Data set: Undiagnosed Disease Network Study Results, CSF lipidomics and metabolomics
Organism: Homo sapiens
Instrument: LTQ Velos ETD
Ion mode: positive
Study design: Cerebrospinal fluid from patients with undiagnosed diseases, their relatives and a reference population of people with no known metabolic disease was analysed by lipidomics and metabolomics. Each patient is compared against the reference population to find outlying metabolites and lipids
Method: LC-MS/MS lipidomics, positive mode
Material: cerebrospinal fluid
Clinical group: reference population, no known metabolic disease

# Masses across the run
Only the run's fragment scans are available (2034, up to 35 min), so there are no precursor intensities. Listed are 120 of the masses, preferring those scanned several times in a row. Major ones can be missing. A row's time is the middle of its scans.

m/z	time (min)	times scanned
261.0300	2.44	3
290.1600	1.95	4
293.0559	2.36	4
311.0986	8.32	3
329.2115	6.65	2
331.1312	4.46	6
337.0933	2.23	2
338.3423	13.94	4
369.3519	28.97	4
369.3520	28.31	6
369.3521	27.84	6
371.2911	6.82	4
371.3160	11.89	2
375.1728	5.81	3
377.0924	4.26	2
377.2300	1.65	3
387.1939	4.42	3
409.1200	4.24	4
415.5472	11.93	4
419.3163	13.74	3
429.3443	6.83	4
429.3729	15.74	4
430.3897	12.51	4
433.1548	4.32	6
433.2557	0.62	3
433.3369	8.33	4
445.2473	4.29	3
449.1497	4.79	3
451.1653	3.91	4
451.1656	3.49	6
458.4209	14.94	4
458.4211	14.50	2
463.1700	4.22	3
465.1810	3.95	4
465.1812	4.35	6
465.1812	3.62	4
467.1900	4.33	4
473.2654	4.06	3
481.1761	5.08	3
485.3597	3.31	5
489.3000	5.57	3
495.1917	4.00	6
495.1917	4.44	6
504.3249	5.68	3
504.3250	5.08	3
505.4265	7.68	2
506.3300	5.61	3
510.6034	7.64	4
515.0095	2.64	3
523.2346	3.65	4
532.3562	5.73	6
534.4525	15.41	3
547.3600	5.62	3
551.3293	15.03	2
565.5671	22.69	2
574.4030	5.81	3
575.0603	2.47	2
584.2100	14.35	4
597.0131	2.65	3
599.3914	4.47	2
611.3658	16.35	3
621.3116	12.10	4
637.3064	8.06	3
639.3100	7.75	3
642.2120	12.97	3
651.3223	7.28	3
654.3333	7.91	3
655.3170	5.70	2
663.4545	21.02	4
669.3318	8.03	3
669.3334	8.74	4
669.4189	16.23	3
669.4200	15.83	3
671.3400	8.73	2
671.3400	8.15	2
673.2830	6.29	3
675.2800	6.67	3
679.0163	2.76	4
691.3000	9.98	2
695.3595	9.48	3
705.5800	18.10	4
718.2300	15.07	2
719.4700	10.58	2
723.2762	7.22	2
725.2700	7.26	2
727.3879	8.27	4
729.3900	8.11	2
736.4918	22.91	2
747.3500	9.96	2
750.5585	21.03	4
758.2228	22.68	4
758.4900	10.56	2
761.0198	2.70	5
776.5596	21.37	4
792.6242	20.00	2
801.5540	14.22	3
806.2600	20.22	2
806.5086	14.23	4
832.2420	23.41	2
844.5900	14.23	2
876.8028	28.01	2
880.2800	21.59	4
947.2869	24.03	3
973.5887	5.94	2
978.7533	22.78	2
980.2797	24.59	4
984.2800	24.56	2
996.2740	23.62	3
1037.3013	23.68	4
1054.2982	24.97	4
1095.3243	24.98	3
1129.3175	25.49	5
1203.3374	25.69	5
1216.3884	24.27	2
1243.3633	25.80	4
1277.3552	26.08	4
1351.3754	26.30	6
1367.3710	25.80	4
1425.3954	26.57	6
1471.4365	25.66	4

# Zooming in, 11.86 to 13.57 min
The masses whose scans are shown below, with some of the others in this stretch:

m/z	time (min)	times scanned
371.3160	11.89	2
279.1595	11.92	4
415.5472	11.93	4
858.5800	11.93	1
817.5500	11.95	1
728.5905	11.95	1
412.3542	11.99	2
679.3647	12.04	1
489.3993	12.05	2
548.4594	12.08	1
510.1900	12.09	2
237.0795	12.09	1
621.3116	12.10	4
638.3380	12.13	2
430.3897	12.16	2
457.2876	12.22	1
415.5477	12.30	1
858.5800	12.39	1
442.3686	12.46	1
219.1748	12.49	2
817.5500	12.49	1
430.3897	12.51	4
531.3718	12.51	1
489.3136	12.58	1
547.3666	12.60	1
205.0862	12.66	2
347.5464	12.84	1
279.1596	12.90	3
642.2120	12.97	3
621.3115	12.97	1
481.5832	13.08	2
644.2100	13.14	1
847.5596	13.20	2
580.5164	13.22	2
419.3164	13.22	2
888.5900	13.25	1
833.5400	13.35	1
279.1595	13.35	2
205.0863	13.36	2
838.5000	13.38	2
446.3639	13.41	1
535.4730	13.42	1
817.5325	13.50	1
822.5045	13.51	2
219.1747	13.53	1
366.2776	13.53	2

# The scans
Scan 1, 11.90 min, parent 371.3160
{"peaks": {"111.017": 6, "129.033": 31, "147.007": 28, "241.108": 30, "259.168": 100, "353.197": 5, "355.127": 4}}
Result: Composition C22H43O4+; not identified further. This scan alone may not settle the call. Some main peaks are unassigned, so the spectrum may be mixed.

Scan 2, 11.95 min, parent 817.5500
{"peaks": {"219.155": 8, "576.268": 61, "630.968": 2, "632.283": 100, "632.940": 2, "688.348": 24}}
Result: Tentative composition C48H73N4O7+. This scan alone may not settle the call. Some main peaks are unassigned, so the spectrum may be mixed.

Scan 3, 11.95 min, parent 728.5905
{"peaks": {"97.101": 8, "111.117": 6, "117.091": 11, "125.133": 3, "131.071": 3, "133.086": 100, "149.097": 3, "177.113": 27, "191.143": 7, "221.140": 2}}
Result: Tentatively CCCCCCCCCCCCCCCCCCOCCOCCOCCOCCOCCOCCOCCOCCOCCOCCO or a related isomer (C38H78O11, [M+NH4]+). Confidence 0.63.
Peak assignments:
- 97.101 C7H13+
- 111.117 C8H15+
- 117.091 C6H13O2+
- 191.143 C13H19O+

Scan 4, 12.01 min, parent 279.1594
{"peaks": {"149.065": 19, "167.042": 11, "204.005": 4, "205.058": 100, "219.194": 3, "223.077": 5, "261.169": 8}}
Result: Tentative composition C16H23O4+. This scan alone may not settle the call. Some main peaks are unassigned, so the spectrum may be mixed.

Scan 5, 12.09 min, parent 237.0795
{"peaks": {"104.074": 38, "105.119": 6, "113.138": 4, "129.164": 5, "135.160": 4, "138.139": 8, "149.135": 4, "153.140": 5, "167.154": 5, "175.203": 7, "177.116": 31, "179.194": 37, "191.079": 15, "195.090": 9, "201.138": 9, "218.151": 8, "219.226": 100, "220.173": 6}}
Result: Not annotated.

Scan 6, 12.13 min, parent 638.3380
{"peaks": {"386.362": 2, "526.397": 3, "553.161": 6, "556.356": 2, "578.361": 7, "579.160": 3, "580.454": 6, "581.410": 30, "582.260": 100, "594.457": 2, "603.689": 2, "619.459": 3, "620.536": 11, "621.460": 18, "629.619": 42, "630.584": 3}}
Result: Tentative composition C33H54NO7P2+. This ion alone may not settle the call. Some main peaks are unassigned, so the spectrum may be mixed.

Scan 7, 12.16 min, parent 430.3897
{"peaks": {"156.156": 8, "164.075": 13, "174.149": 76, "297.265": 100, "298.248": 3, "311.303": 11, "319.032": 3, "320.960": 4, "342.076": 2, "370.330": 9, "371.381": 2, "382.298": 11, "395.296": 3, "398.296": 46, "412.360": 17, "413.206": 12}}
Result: Tentative composition C25H52NO4+.

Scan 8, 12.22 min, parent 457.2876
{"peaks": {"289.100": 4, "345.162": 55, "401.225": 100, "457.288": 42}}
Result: Likely formula C28H41O3P ([M+H]+, ion C28H42O3P+). Confidence 0.71.
Peak assignments:
- 345.162 C20H26O3P+
- 401.225 C24H34O3P+ (C4H8 lost)
- 457.288 precursor
Candidates for C28H41O3P [M+H]+, with the chance of each:
- CC(C)(C)c1cc(C(C)(C)C)c2op(O)oc3c(C(C)(C)C)cc(C(C)(C)C)cc3c2c1, p=0.27
- none of these, p=0.73

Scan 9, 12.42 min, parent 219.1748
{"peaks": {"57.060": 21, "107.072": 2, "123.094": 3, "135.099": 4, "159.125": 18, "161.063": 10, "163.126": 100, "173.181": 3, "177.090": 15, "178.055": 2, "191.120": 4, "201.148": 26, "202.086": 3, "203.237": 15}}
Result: Tentative composition C15H23O+. This scan alone may not settle the call.

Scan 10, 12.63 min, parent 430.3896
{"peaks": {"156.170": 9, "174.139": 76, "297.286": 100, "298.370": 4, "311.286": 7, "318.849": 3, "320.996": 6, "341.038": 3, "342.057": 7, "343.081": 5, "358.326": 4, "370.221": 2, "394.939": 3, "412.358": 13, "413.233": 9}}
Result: Composition C25H52NO4+; not identified further. This scan alone may not settle the call.

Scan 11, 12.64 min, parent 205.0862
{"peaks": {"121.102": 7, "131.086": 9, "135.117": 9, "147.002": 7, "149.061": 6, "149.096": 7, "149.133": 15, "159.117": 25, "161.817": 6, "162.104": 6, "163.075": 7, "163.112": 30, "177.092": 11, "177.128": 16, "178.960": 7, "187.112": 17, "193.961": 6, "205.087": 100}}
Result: Tentative composition C12H13O3+. This scan alone may not settle the call.

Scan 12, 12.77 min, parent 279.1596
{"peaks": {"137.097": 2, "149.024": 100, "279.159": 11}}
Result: Tentatively Dibutyl phthalate, CCCCOC(=O)c1ccccc1C(=O)OCCCC or a related isomer (C16H22O4, [M+H]+). Confidence 0.51. Class: Benzene and substituted derivatives.
Peak assignments:
- 149.024 C8H5O3+
- 279.159 precursor

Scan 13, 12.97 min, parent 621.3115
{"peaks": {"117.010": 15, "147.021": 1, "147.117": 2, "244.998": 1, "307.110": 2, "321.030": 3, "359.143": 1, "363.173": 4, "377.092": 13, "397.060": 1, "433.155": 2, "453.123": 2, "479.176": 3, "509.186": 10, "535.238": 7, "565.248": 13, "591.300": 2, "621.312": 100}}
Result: Likely formula C33H50O7P2 ([M+H]+, ion C33H51O7P2+). This scan alone may not settle the call. Confidence 0.71.
Peak assignments:
- 147.021 C5H8O3P+
- 147.117 C11H15+
- 244.998 C5H11O7P2+
- 307.110 C16H20O4P+
- 321.030 C11H15O7P2+
- 359.143 C20H24O4P+
- 363.173 C20H28O4P+
- 377.092 C15H23O7P2+
- 397.060 C17H19O7P2+
- 433.155 C19H31O7P2+
- 453.123 C21H27O7P2+
- 479.176 C24H33O6P2+
- 509.186 C25H35O7P2+
- 535.238 C28H41O6P2+ (C5H10O lost)
- 565.248 C29H43O7P2+ (C4H8 lost)
- 591.300 C32H49O6P2+ (CH2O lost)
- 621.312 precursor
Candidates for C33H50O7P2 [M+H]+, with the chance of each:
- CC(C)(C)c1ccc(OP2OCC3(CO2)COP(=O)(Oc2ccc(C(C)(C)C)cc2C(C)(C)C)OC3)c(C(C)(C)C)c1, p=0.22
- none of these, p=0.78

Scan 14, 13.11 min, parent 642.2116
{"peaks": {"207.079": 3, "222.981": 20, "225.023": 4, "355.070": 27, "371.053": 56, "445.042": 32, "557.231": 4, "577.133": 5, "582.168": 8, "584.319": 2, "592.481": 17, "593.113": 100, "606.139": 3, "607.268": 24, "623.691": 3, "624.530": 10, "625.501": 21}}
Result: Reads as siloxane background ion. This scan alone may not settle the call. Confidence 0.93.

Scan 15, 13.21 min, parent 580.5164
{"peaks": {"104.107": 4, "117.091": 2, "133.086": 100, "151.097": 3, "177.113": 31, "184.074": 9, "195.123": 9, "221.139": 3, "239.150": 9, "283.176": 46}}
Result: Likely formula C32H66O7 ([M+NH4]+, ion C32H70NO7+). Confidence 0.74.
Peak assignments:
- 195.123 C8H19O5+
- 239.150 C10H23O6+
- 283.176 C12H27O7+
Candidates for C32H66O7 [M+NH4]+, with the chance of each:
- CCCCCCCCCCOCCOCCOCCOCCOCCOCCOCCCCCCCCCC, p=0.28
- CCCCCCCCCCCCCCCCCCCCOCCOCCOCCOCCOCCOCCO (in silico), p=0.06
- none of these, p=0.66

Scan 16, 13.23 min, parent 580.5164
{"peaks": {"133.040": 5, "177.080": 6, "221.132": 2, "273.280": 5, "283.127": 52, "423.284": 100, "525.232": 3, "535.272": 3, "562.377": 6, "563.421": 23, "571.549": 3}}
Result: Tentative composition C32H70NO7+. This scan alone may not settle the call. Some main peaks are unassigned, so the spectrum may be mixed.

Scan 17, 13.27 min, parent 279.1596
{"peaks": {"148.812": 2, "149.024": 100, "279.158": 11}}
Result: Likely formula C16H22O4 ([M+H]+, ion C16H23O4+). Confidence 0.88.
Peak assignments:
- 149.024 C8H5O3+
- 279.158 precursor
Candidates for C16H22O4 [M+H]+, with the chance of each:
- Dibutyl phthalate, CCCCOC(=O)c1ccccc1C(=O)OCCCC, p=0.35
- Octyl hydrogen phthalate, CCCCCCCCOC(=O)c1ccccc1C(=O)O, p=0.07
- Diisobutyl phthalate, CC(C)COC(=O)c1ccccc1C(=O)OCC(C)C, p=0.06
- none of these, p=0.52

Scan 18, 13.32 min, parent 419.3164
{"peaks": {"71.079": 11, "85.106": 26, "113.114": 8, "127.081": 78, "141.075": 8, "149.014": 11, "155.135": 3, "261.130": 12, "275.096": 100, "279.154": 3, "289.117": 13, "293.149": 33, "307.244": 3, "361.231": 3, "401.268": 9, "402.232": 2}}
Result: Composition C26H43O4+; not identified further. This scan alone may not settle the call. Some main peaks are unassigned, so the spectrum may be mixed.

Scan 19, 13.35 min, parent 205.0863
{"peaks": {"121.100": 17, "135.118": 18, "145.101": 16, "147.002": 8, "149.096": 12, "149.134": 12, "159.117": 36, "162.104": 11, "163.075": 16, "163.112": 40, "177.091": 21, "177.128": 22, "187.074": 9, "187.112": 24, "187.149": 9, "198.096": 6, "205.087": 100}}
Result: Tentative composition C12H13O3+. This scan alone may not settle the call.

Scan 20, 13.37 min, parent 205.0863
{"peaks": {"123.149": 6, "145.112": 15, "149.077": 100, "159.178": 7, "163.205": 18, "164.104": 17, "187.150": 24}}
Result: Tentative composition C12H13O3+. This scan alone may not settle the call. Some main peaks are unassigned, so the spectrum may be mixed.

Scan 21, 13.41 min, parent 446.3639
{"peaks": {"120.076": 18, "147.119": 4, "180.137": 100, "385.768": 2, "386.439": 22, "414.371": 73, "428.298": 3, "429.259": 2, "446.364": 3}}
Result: Composition C28H48NO3+; not identified further. This scan alone may not settle the call.

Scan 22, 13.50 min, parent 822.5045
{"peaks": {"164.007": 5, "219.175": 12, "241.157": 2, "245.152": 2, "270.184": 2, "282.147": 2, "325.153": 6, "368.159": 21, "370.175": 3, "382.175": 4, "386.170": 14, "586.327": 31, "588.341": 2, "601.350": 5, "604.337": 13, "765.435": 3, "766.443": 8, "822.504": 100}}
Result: Likely formula C48H69N3O7 ([M+Na]+, ion C48H69N3NaO7+). Confidence 0.89.
Peak assignments:
- 164.007 C4H3N3NaO3+
- 219.175 C15H23O+
- 241.157 C15H22NaO+
- 245.152 C14H22NaO2+
- 270.184 C16H25NNaO+
- 282.147 C16H21NNaO2+
- 325.153 C17H22N2NaO3+
- 368.159 C18H23N3NaO4+
- 370.175 C18H25N3NaO4+
- 382.175 C19H25N3NaO4+
- 386.170 C18H25N3NaO5+
- 588.341 C33H47N3NaO5+
- 601.350 C36H50NaO6+
- 766.443 C44H61N3NaO7+ (C4H8 lost)
- 822.504 precursor
Candidates for C48H69N3O7 [M+Na]+, with the chance of each:
- CC(C)(C)c1cc(Cn2c(=O)n(Cc3cc(C(C)(C)C)c(O)c(C(C)(C)C)c3)c(=O)n(Cc3cc(C(C)(C)C)c(O)c(C(C)(C)CO)c3)c2=O)cc(C(C)(C)C)c1O (in silico), p=0.07
- CC(C)(C)c1cc(Cn2c(=O)n(Cc3cc(C(C)(C)C)c(O)c(C(C)(C)C)c3)c(=O)n(C(O)c3cc(C(C)(C)C)c(O)c(C(C)(C)C)c3)c2=O)cc(C(C)(C)C)c1O (in silico), p=0.04
- CC(C)(C)c1cc(Cn2c(=O)n(Cc3cc(C(C)(C)C)c(O)c(C(C)(C)C)c3)c(=O)n(Cc3cc(C(C)(C)C)c(O)c(C(C)(C)C)c3O)c2=O)cc(C(C)(C)C)c1O (in silico), p=0.04
- none of these, p=0.85

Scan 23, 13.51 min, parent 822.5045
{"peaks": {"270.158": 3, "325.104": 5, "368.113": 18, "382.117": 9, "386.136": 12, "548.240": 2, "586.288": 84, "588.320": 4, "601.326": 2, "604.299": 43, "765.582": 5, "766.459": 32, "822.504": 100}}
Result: Likely formula C48H69N3O7 ([M+Na]+, ion C48H69N3NaO7+). This scan alone may not settle the call. Confidence 0.83.
Peak assignments:
- 325.104 C14H17N2O7+
- 382.117 C21H17N3NaO3+
- 586.288 C32H41N3NaO6+
- 588.320 C36H43N3NaO3+
- 604.299 C32H43N3NaO7+
- 822.504 precursor
Candidates for C48H69N3O7 [M+Na]+, with the chance of each:
- CC(C)(C)c1cc(Cn2c(=O)n(Cc3cc(C(C)(C)C)c(O)c(C(C)(C)C)c3)c(=O)n(Cc3cc(C(C)(C)C)c(O)c(C(C)(C)CO)c3)c2=O)cc(C(C)(C)C)c1O (in silico), p=0.05
- CC(C)(C)c1cc(Cn2c(=O)n(Cc3cc(C(C)(C)C)c(O)c(C(C)(C)C)c3)c(=O)n(C(O)c3cc(C(C)(C)C)c(O)c(C(C)(C)C)c3)c2=O)cc(C(C)(C)C)c1O (in silico), p=0.03
- CC(C)(C)c1cc(Cn2c(=O)n(Cc3cc(C(C)(C)C)c(O)c(C(C)(C)C)c3)c(=O)n(Cc3cc(C(C)(C)C)c(O)c(C(C)(C)C)c3O)c2=O)cc(C(C)(C)C)c1O (in silico), p=0.03
- none of these, p=0.89

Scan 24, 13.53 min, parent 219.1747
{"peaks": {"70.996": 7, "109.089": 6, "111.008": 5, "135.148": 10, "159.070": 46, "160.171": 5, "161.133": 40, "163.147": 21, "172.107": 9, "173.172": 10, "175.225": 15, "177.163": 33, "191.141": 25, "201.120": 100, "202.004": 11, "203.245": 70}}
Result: Mass differences fit C2H2O to 177.163. Fragments with one fitting formula: 161.133 C12H17+.

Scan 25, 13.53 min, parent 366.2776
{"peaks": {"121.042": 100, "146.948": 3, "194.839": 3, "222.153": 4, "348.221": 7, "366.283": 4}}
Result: Tentative composition C18H41NO4P+. Confidence 0.62.

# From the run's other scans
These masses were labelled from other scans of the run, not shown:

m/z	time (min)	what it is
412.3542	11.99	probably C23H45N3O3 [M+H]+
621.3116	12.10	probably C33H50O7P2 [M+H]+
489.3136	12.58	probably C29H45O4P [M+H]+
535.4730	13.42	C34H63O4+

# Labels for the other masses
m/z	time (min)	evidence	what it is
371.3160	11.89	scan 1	probably C22H43O4+ (the spectrum may be mixed)
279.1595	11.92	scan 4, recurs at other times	tentatively C16H23O4+ (the spectrum may be mixed) (perhaps background, or a peak's tail)
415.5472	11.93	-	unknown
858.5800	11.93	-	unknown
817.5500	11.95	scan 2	tentatively C48H73N4O7+ (the spectrum may be mixed)
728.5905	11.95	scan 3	tentatively CCCCCCCCCCCCCCCCCCOCCOCCOCCOCCOCCOCCOCCOCCOCCOCCO or an isomer, C38H78O11 [M+NH4]+, usually a lab contaminant
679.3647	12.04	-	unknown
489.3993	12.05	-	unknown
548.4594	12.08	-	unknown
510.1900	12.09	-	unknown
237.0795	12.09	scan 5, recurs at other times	unknown (perhaps background, or a peak's tail)
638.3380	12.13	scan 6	tentatively C33H54NO7P2+ (the spectrum may be mixed)
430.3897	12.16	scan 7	tentatively C25H52NO4+
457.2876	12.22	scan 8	probably C28H41O3P [M+H]+
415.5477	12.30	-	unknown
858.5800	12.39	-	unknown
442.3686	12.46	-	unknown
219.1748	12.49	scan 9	tentatively C15H23O+
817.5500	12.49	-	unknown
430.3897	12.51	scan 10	probably C25H52NO4+
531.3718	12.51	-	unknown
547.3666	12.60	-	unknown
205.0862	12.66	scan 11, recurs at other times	tentatively C12H13O3+ (perhaps background, or a peak's tail)
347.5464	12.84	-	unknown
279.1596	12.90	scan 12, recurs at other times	tentatively Dibutyl phthalate or an isomer, C16H22O4 [M+H]+, usually a lab contaminant (perhaps background, or a peak's tail)
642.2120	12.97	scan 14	probably a siloxane background ion
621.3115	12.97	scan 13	probably C33H50O7P2 [M+H]+
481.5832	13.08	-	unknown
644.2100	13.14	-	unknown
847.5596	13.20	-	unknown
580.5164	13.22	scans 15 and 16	probably C32H66O7 [M+NH4]+
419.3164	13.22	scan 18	probably C26H43O4+ (the spectrum may be mixed)
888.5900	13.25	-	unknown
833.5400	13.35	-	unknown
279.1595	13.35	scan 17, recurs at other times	probably C16H22O4 [M+H]+ (perhaps background, or a peak's tail)
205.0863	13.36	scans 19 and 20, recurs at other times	tentatively C12H13O3+ (perhaps background, or a peak's tail)
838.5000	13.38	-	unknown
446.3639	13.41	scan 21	probably C28H48NO3+
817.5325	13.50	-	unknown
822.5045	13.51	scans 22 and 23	probably C48H69N3O7 [M+Na]+
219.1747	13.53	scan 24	unknown
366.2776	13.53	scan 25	tentatively C18H41NO4P+